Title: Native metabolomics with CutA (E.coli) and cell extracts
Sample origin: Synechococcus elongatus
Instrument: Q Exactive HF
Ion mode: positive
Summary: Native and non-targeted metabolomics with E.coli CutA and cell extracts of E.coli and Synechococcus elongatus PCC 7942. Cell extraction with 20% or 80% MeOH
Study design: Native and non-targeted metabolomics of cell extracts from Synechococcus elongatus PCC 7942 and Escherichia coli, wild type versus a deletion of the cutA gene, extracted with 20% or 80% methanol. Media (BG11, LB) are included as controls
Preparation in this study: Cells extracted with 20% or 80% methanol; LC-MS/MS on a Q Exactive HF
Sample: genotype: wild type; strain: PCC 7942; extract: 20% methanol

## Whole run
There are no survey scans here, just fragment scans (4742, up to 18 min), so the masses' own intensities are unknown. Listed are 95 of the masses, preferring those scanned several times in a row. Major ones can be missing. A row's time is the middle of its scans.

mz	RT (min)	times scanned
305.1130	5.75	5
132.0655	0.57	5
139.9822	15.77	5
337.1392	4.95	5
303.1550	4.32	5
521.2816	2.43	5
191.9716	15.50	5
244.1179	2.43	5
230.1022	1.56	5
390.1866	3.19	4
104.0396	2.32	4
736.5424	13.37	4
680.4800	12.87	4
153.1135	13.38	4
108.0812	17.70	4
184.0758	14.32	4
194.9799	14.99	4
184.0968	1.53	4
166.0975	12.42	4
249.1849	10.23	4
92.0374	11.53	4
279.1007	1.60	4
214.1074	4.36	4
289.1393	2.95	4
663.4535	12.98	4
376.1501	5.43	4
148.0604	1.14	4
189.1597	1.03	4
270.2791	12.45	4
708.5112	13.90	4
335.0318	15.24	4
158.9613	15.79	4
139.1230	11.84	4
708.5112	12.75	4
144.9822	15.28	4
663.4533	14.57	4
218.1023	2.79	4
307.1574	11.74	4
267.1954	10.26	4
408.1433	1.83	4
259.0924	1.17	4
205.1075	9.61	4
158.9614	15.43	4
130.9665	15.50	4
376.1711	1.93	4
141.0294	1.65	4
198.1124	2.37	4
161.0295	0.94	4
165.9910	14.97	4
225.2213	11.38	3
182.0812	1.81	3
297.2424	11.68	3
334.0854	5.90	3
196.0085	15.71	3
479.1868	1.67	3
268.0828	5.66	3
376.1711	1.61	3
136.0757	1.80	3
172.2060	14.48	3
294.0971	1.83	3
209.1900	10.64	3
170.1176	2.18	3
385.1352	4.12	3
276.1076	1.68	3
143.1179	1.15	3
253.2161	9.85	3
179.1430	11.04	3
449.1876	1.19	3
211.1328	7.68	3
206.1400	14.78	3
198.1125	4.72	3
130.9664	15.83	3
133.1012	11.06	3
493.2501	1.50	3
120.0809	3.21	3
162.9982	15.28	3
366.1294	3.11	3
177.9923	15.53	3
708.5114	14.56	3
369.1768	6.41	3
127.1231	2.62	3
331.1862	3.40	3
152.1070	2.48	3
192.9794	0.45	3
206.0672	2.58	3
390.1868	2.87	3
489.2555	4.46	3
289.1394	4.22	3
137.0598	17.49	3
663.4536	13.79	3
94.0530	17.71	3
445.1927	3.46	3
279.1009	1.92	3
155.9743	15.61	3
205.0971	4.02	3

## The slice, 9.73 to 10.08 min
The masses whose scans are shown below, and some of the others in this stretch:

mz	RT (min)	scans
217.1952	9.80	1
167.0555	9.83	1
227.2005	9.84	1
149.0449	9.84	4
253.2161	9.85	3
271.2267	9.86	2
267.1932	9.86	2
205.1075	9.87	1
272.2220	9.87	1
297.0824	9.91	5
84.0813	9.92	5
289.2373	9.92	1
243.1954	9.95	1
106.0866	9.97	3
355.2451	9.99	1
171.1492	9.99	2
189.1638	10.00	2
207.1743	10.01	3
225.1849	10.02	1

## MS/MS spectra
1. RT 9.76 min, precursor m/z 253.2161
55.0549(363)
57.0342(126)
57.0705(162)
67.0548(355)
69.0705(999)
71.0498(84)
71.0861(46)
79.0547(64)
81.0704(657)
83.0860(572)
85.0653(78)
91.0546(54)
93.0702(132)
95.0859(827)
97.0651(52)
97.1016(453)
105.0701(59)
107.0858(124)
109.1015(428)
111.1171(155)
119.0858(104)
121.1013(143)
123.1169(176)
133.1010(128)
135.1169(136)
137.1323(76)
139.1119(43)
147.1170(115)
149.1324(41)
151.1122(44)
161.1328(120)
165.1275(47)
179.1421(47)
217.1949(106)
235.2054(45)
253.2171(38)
The ion is C16H29O2+. (p = 1.00). Likely class: Fatty Acyls.
Peak assignments:
- m/z 55.0549 C4H7+
- m/z 57.0342 C3H5O+
- m/z 57.0705 C4H9+
- m/z 67.0548 C5H7+
- m/z 69.0705 C5H9+
- m/z 71.0498 C4H7O+
- m/z 71.0861 C5H11+
- m/z 79.0547 C6H7+
- m/z 81.0704 C6H9+
- m/z 83.0860 C6H11+
- m/z 85.0653 C5H9O+
- m/z 91.0546 C7H7+
- m/z 93.0702 C7H9+
- m/z 95.0859 C7H11+
- m/z 97.0651 C6H9O+
- m/z 97.1016 C7H13+
- m/z 105.0701 C8H9+
- m/z 107.0858 C8H11+
- m/z 109.1015 C8H13+
- m/z 111.1171 C8H15+
- m/z 119.0858 C9H11+
- m/z 121.1013 C9H13+
- m/z 123.1169 C9H15+
- m/z 133.1010 C10H13+
- m/z 135.1169 C10H15+
- m/z 137.1323 C10H17+
- m/z 139.1119 C9H15O+
- m/z 149.1324 C11H17+
- m/z 151.1122 C10H15O+
- m/z 165.1275 C11H17O+
- m/z 217.1949 C16H25+
- m/z 235.2054 C16H27O+
- m/z 253.2171 precursor

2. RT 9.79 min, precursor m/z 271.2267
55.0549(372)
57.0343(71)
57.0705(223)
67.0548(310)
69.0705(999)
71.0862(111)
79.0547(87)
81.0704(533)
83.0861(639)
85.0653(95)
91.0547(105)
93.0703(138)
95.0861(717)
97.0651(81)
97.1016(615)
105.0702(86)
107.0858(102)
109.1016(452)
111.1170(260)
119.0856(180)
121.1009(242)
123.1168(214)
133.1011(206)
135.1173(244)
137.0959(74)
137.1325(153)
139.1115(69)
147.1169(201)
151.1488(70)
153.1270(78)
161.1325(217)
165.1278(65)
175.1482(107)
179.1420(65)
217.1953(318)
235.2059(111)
The ion is C16H31O3+. (p = 1.00). Likely class: Fatty Acyls.
Peak assignments:
- m/z 55.0549 C4H7+
- m/z 57.0343 C3H5O+
- m/z 57.0705 C4H9+
- m/z 67.0548 C5H7+
- m/z 69.0705 C5H9+
- m/z 71.0862 C5H11+
- m/z 79.0547 C6H7+
- m/z 81.0704 C6H9+
- m/z 83.0861 C6H11+
- m/z 85.0653 C5H9O+
- m/z 91.0547 C7H7+
- m/z 93.0703 C7H9+
- m/z 95.0861 C7H11+
- m/z 97.0651 C6H9O+
- m/z 97.1016 C7H13+
- m/z 105.0702 C8H9+
- m/z 107.0858 C8H11+
- m/z 109.1016 C8H13+
- m/z 111.1170 C8H15+
- m/z 119.0856 C9H11+
- m/z 121.1009 C9H13+
- m/z 123.1168 C9H15+
- m/z 133.1011 C10H13+
- m/z 135.1173 C10H15+
- m/z 137.0959 C9H13O+
- m/z 137.1325 C10H17+
- m/z 139.1115 C9H15O+
- m/z 147.1169 C11H15+
- m/z 151.1488 C11H19+
- m/z 153.1270 C10H17O+
- m/z 175.1482 C13H19+
- m/z 217.1953 C16H25+
- m/z 235.2059 C16H27O+

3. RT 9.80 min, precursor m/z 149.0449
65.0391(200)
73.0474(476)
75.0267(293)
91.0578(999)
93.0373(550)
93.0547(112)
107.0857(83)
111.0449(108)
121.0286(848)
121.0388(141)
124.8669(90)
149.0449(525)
Small ions: 93.0547 C3H9O3+.

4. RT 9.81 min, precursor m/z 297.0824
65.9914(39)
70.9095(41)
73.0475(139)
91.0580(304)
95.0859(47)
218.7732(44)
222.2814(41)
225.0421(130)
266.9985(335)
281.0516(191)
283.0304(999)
Likely iron adduct ion: FeC10H25O4S+. (p = 0.68)

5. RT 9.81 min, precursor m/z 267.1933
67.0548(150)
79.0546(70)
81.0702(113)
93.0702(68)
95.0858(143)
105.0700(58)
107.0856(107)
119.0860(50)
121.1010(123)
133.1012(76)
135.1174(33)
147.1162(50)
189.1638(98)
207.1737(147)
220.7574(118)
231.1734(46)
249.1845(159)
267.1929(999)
The ion is C14H28NaO3+. (p = 0.99).
Peak assignments:
- m/z 67.0548 C5H7+
- m/z 79.0546 C6H7+
- m/z 81.0702 C6H9+
- m/z 93.0702 C7H9+
- m/z 95.0858 C7H11+
- m/z 105.0700 C8H9+
- m/z 107.0856 C8H11+
- m/z 119.0860 C9H11+
- m/z 121.1010 C9H13+
- m/z 133.1012 C10H13+
- m/z 135.1174 C10H15+
- m/z 147.1162 C11H15+
- m/z 189.1638 C14H21+
- m/z 207.1737 C14H23O+
- m/z 267.1929 precursor

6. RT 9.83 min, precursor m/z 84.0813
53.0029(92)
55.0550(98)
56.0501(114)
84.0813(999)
Ion formula probably C5H10N+. (p = 0.88).
Structure candidates for C5H9N [M+H]+, most likely first:
- 2-methyl-1-azabicyclo[1.1.1]pentane, CC1C2CN1C2 (0.10)
- 1,2,3,6-Tetrahydropyridine, C1=CCNCC1 (0.07)
- 2-Methylbutyronitrile, CCC(C)C#N (0.05)
- other (0.78)
Peak assignments:
- m/z 55.0550 C4H7+
- m/z 56.0501 C3H6N+
- m/z 84.0813 precursor

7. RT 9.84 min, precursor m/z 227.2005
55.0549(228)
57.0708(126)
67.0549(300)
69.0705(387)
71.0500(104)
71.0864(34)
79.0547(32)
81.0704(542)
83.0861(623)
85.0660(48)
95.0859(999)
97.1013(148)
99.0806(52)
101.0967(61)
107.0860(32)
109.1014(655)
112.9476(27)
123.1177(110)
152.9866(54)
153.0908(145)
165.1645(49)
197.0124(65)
C14H27O2+; most likely C14H26O2 as [M+H]+. No structure assigned. (p = 0.86).
Structure candidates for C14H26O2 [M+H]+, most likely first:
- oxacyclopentadecan-8-one, O=C1CCCCCCCOCCCCCC1 (0.06)
- 14-hydroxytetradec-9-en-2-one, CC(=O)CCCCCCC=CCCCCO (0.05)
- tetradeca-5,9-diene-1,14-diol, OCCCCC=CCCC=CCCCCO (0.04)
- other (0.85)
Peak assignments:
- m/z 55.0549 C4H7+
- m/z 57.0708 C4H9+
- m/z 67.0549 C5H7+
- m/z 69.0705 C5H9+
- m/z 71.0500 C4H7O+
- m/z 81.0704 C6H9+
- m/z 83.0861 C6H11+
- m/z 95.0859 C7H11+
- m/z 97.1013 C7H13+
- m/z 99.0806 C6H11O+
- m/z 101.0967 C6H13O+
- m/z 109.1014 C8H13+
- m/z 123.1177 C9H15+
- m/z 165.1645 C12H21+

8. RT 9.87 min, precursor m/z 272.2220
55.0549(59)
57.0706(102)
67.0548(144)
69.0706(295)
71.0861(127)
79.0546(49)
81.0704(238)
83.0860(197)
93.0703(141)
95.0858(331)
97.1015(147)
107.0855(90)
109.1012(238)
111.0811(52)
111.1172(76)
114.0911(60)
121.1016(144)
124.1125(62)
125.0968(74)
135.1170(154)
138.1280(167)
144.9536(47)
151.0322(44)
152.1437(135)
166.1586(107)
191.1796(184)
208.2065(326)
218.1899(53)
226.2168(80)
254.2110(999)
C15H30NO3+; most likely C15H29NO3 as [M+H]+. No structure assigned. (p = 0.95).
Structure candidates for C15H29NO3 [M+H]+, most likely first:
- 15-amino-15-oxopentadecanoic acid, NC(=O)CCCCCCCCCCCCCC(=O)O (in silico) (0.16)
- other (0.84)
Peak assignments:
- m/z 55.0549 C4H7+
- m/z 57.0706 C4H9+
- m/z 67.0548 C5H7+
- m/z 69.0706 C5H9+
- m/z 71.0861 C5H11+
- m/z 79.0546 C6H7+
- m/z 81.0704 C6H9+
- m/z 83.0860 C6H11+
- m/z 93.0703 C7H9+
- m/z 95.0858 C7H11+
- m/z 97.1015 C7H13+
- m/z 107.0855 C8H11+
- m/z 109.1012 C8H13+
- m/z 111.0811 C7H11O+
- m/z 111.1172 C8H15+
- m/z 114.0911 C6H12NO+
- m/z 121.1016 C9H13+
- m/z 124.1125 C8H14N+
- m/z 125.0968 C8H13O+
- m/z 135.1170 C10H15+
- m/z 138.1280 C9H16N+
- m/z 152.1437 C10H18N+
- m/z 166.1586 C11H20N+
- m/z 191.1796 C14H23+
- m/z 208.2065 C14H26N+
- m/z 218.1899 C15H24N+
- m/z 226.2168 C14H28NO+
- m/z 254.2110 C15H28NO2+

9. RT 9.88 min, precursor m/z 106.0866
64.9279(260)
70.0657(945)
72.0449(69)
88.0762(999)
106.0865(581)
[M+H]+ of C4H11NO2, probably Diethanolamine, OCCNCCO. (p = 0.87). Likely class: Organonitrogen compounds.
Structure candidates for C4H11NO2 [M+H]+, most likely first:
- Diethanolamine, OCCNCCO (0.87)
- other (0.13)
Peak assignments:
- m/z 70.0657 C4H8N+
- m/z 72.0449 C3H6NO+
- m/z 88.0762 C4H10NO+
- m/z 106.0865 precursor

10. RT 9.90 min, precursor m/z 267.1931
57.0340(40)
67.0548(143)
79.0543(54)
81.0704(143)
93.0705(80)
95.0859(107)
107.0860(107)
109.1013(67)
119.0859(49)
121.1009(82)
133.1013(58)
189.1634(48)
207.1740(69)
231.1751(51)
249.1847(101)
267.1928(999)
Tentatively hydroxytetradecanoate, CCCCCCCCCCCC(O)CC(=O)O or a related isomer (C14H28O3, [M+Na]+). (p = 0.53).
Structure candidates for C14H28O3 [M+Na]+, most likely first:
- hydroxytetradecanoate, CCCCCCCCCCCC(O)CC(=O)O (0.14)
- other (0.86)
Peak assignments:
- m/z 57.0340 C3H5O+
- m/z 67.0548 C5H7+
- m/z 79.0543 C6H7+
- m/z 81.0704 C6H9+
- m/z 93.0705 C7H9+
- m/z 95.0859 C7H11+
- m/z 107.0860 C8H11+
- m/z 109.1013 C8H13+
- m/z 119.0859 C9H11+
- m/z 121.1009 C9H13+
- m/z 133.1013 C10H13+
- m/z 189.1634 C14H21+
- m/z 207.1740 C14H23O+
- m/z 267.1928 precursor

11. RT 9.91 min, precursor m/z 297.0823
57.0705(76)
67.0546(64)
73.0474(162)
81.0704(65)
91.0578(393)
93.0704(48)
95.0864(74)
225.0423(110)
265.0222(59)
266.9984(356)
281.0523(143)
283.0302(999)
Small ions: 81.0704 C6H9+, 67.0546 C5H7+.

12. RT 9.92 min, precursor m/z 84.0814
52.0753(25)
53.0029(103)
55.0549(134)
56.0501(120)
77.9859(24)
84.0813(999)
Ion formula probably C5H10N+. (p = 0.88).
Structure candidates for C5H9N [M+H]+, most likely first:
- 2-methyl-1-azabicyclo[1.1.1]pentane, CC1C2CN1C2 (0.10)
- 1,2,3,6-Tetrahydropyridine, C1=CCNCC1 (0.07)
- 2-Methylbutyronitrile, CCC(C)C#N (0.05)
- other (0.78)
Peak assignments:
- m/z 55.0549 C4H7+
- m/z 56.0501 C3H6N+
- m/z 84.0813 precursor

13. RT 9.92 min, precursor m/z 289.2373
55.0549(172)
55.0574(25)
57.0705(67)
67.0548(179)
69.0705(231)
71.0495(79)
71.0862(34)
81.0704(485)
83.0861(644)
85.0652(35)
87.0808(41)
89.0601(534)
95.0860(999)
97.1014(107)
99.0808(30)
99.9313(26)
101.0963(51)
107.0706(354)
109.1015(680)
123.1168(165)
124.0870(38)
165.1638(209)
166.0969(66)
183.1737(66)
The ion is C16H33O4+. (p = 0.99).
Peak assignments:
- m/z 55.0549 C4H7+
- m/z 57.0705 C4H9+
- m/z 67.0548 C5H7+
- m/z 69.0705 C5H9+
- m/z 71.0495 C4H7O+
- m/z 81.0704 C6H9+
- m/z 83.0861 C6H11+
- m/z 87.0808 C5H11O+
- m/z 95.0860 C7H11+
- m/z 97.1014 C7H13+
- m/z 101.0963 C6H13O+
- m/z 107.0706 C4H11O3+
- m/z 109.1015 C8H13+
- m/z 123.1168 C9H15+
- m/z 183.1737 C12H23O+

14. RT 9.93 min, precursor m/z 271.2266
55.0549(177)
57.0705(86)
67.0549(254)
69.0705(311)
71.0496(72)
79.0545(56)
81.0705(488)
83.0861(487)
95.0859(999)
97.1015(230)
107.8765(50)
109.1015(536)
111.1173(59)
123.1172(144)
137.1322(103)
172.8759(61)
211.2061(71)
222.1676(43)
C16H31O3+; most likely C16H30O3 as [M+H]+. No structure assigned. (p = 0.82).
Peak assignments:
- m/z 55.0549 C4H7+
- m/z 57.0705 C4H9+
- m/z 67.0549 C5H7+
- m/z 69.0705 C5H9+
- m/z 71.0496 C4H7O+
- m/z 79.0545 C6H7+
- m/z 81.0705 C6H9+
- m/z 83.0861 C6H11+
- m/z 95.0859 C7H11+
- m/z 97.1015 C7H13+
- m/z 109.1015 C8H13+
- m/z 111.1173 C8H15+
- m/z 123.1172 C9H15+
- m/z 137.1322 C10H17+
- m/z 211.2061 C14H27O+

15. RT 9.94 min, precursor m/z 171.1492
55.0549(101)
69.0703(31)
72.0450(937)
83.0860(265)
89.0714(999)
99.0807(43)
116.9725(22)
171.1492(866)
C9H19N2O+; most likely C9H18N2O as [M+H]+. No structure assigned. (p = 0.90).
Structure candidates for C9H18N2O [M+H]+, most likely first:
- 3-Cyclohexyl-1,1-dimethylurea, CN(C)C(=O)NC1CCCCC1 (0.28)
- other (0.72)
Peak assignments:
- m/z 55.0549 C4H7+
- m/z 72.0450 C3H6NO+
- m/z 83.0860 C6H11+
- m/z 89.0714 C3H9N2O+
- m/z 99.0807 C6H11O+
- m/z 171.1492 precursor

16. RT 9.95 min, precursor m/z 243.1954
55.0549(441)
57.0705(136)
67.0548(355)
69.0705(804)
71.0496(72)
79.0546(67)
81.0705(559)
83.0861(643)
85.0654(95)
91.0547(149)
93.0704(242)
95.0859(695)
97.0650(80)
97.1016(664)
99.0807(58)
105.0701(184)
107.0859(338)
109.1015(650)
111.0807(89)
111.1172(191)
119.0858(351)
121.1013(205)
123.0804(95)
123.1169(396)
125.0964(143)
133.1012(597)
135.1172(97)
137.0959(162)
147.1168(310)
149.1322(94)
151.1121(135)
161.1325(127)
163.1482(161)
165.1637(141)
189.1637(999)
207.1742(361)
The ion is C14H27O3+. (p = 1.00).
Peak assignments:
- m/z 55.0549 C4H7+
- m/z 57.0705 C4H9+
- m/z 67.0548 C5H7+
- m/z 69.0705 C5H9+
- m/z 71.0496 C4H7O+
- m/z 79.0546 C6H7+
- m/z 81.0705 C6H9+
- m/z 83.0861 C6H11+
- m/z 85.0654 C5H9O+
- m/z 91.0547 C7H7+
- m/z 93.0704 C7H9+
- m/z 95.0859 C7H11+
- m/z 97.0650 C6H9O+
- m/z 97.1016 C7H13+
- m/z 99.0807 C6H11O+
- m/z 105.0701 C8H9+
- m/z 107.0859 C8H11+
- m/z 109.1015 C8H13+
- m/z 111.0807 C7H11O+
- m/z 111.1172 C8H15+
- m/z 119.0858 C9H11+
- m/z 121.1013 C9H13+
- m/z 123.0804 C8H11O+
- m/z 123.1169 C9H15+
- m/z 125.0964 C8H13O+
- m/z 133.1012 C10H13+
- m/z 147.1168 C11H15+
- m/z 149.1322 C11H17+
- m/z 161.1325 C12H17+
- m/z 163.1482 C12H19+
- m/z 165.1637 C12H21+
- m/z 189.1637 C14H21+
- m/z 207.1742 C14H23O+

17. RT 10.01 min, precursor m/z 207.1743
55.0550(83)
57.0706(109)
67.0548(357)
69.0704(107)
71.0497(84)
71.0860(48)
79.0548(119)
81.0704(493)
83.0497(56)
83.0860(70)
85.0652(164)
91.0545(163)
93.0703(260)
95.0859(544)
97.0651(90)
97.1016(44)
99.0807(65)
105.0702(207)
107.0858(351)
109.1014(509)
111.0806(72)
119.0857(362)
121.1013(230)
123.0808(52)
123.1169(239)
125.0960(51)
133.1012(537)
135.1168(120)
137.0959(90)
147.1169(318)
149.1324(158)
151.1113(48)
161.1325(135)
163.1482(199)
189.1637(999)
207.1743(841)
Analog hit: b-Caryophyllene oxide | C=C1CCC2OC2(C)CCC2C1CC2(C)C | [M+H]+ | delta -14.0157 | -CH2. So [M+H]+ of C14H22O. Likely change: one CH2 fewer (demethylated form or lower homolog).
Peak assignments:
- m/z 55.0550 C4H7+
- m/z 57.0706 C4H9+
- m/z 67.0548 C5H7+
- m/z 69.0704 C5H9+
- m/z 71.0497 C4H7O+
- m/z 79.0548 C6H7+
- m/z 81.0704 C6H9+
- m/z 83.0497 C5H7O+
- m/z 83.0860 C6H11+
- m/z 85.0652 C5H9O+
- m/z 91.0545 C7H7+
- m/z 93.0703 C7H9+
- m/z 95.0859 C7H11+
- m/z 97.0651 C6H9O+
- m/z 97.1016 C7H13+
- m/z 99.0807 C6H11O+
- m/z 105.0702 C8H9+
- m/z 107.0858 C8H11+
- m/z 109.1014 C8H13+
- m/z 111.0806 C7H11O+
- m/z 119.0857 C9H11+
- m/z 121.1013 C9H13+
- m/z 123.0808 C8H11O+
- m/z 123.1169 C9H15+
- m/z 125.0960 C8H13O+
- m/z 133.1012 C10H13+
- m/z 135.1168 C10H15+
- m/z 137.0959 C9H13O+
- m/z 147.1169 C11H15+
- m/z 149.1324 C11H17+
- m/z 151.1113 C10H15O+
- m/z 161.1325 C12H17+
- m/z 163.1482 C12H19+
- m/z 189.1637 C14H21+
- m/z 207.1743 precursor

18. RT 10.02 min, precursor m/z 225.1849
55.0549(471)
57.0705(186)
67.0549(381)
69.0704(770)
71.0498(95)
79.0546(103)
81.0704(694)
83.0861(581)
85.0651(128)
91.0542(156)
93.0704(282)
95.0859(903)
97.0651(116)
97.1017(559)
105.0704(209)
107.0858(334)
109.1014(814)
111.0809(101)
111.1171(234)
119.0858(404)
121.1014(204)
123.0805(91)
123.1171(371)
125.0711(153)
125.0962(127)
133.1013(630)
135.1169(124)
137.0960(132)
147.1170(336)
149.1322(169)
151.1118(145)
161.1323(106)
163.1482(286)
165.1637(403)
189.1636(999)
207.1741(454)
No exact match. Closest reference: 16-hydroxypalmitic acid, O=C(O)CCCCCCCCCCCCCCCO ([M+H-H2O]+ 255.2319), shifted by -30.0470 (-C2H6). Ion formula C14H25O2+. The link is tentative.
Peak assignments:
- m/z 55.0549 C4H7+
- m/z 57.0705 C4H9+
- m/z 67.0549 C5H7+
- m/z 69.0704 C5H9+
- m/z 71.0498 C4H7O+
- m/z 79.0546 C6H7+
- m/z 81.0704 C6H9+
- m/z 83.0861 C6H11+
- m/z 85.0651 C5H9O+
- m/z 91.0542 C7H7+
- m/z 93.0704 C7H9+
- m/z 95.0859 C7H11+
- m/z 97.0651 C6H9O+
- m/z 97.1017 C7H13+
- m/z 105.0704 C8H9+
- m/z 107.0858 C8H11+
- m/z 109.1014 C8H13+
- m/z 111.0809 C7H11O+
- m/z 111.1171 C8H15+
- m/z 119.0858 C9H11+
- m/z 121.1014 C9H13+
- m/z 123.0805 C8H11O+
- m/z 123.1171 C9H15+
- m/z 125.0962 C8H13O+
- m/z 135.1169 C10H15+
- m/z 137.0960 C9H13O+
- m/z 147.1170 C11H15+
- m/z 149.1322 C11H17+
- m/z 151.1118 C10H15O+
- m/z 163.1482 C12H19+
- m/z 165.1637 C12H21+
- m/z 189.1636 C14H21+
- m/z 207.1741 C14H23O+

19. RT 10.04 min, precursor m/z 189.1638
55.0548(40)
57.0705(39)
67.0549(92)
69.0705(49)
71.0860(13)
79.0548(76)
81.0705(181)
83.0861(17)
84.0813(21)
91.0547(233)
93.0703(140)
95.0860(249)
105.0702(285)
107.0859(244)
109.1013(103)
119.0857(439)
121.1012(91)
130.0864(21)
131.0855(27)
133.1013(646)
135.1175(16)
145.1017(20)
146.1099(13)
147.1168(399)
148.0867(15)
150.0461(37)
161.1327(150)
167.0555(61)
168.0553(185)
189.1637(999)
Appears at about the same time as scan 17, and together they fit one molecule, C14H22O, as [M+H]+ there and [M+H-H2O]+ here. So this ion is probably C14H21+.
Peak assignments:
- m/z 55.0548 C4H7+
- m/z 57.0705 C4H9+
- m/z 67.0549 C5H7+
- m/z 69.0705 C5H9+
- m/z 79.0548 C6H7+
- m/z 81.0705 C6H9+
- m/z 91.0547 C7H7+
- m/z 93.0703 C7H9+
- m/z 95.0860 C7H11+
- m/z 105.0702 C8H9+
- m/z 107.0859 C8H11+
- m/z 109.1013 C8H13+
- m/z 119.0857 C9H11+
- m/z 121.1012 C9H13+
- m/z 131.0855 C10H11+
- m/z 133.1013 C10H13+
- m/z 147.1168 C11H15+
- m/z 161.1327 C12H17+
- m/z 189.1637 precursor

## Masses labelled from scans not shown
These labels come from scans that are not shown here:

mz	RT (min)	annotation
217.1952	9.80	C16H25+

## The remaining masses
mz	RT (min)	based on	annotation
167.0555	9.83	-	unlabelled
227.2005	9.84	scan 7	probably C14H26O2 [M+H]+
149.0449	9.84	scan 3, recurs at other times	unlabelled (perhaps background, or a peak's tail)
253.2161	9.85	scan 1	C16H29O2+
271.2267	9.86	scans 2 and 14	probably C16H30O3 [M+H]+
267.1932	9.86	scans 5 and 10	tentatively hydroxytetradecanoate or an isomer, C14H28O3 [M+Na]+
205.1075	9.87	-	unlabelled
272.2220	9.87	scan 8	probably C15H29NO3 [M+H]+
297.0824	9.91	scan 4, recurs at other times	probably an iron adduct ion (perhaps background, or a peak's tail)
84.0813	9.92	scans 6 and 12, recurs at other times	tentatively C5H10N+ (perhaps background, or a peak's tail)
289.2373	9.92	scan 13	C16H33O4+
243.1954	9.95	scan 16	C14H27O3+
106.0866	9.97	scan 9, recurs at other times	likely Diethanolamine, C4H11NO2 [M+H]+, usually a lab contaminant (perhaps background, or a peak's tail)
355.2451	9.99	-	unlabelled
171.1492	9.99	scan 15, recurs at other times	probably C9H18N2O [M+H]+ (perhaps background, or a peak's tail)
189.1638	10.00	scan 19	C14H21+
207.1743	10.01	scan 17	probably C14H22O [M+H]+
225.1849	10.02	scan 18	C14H25O2+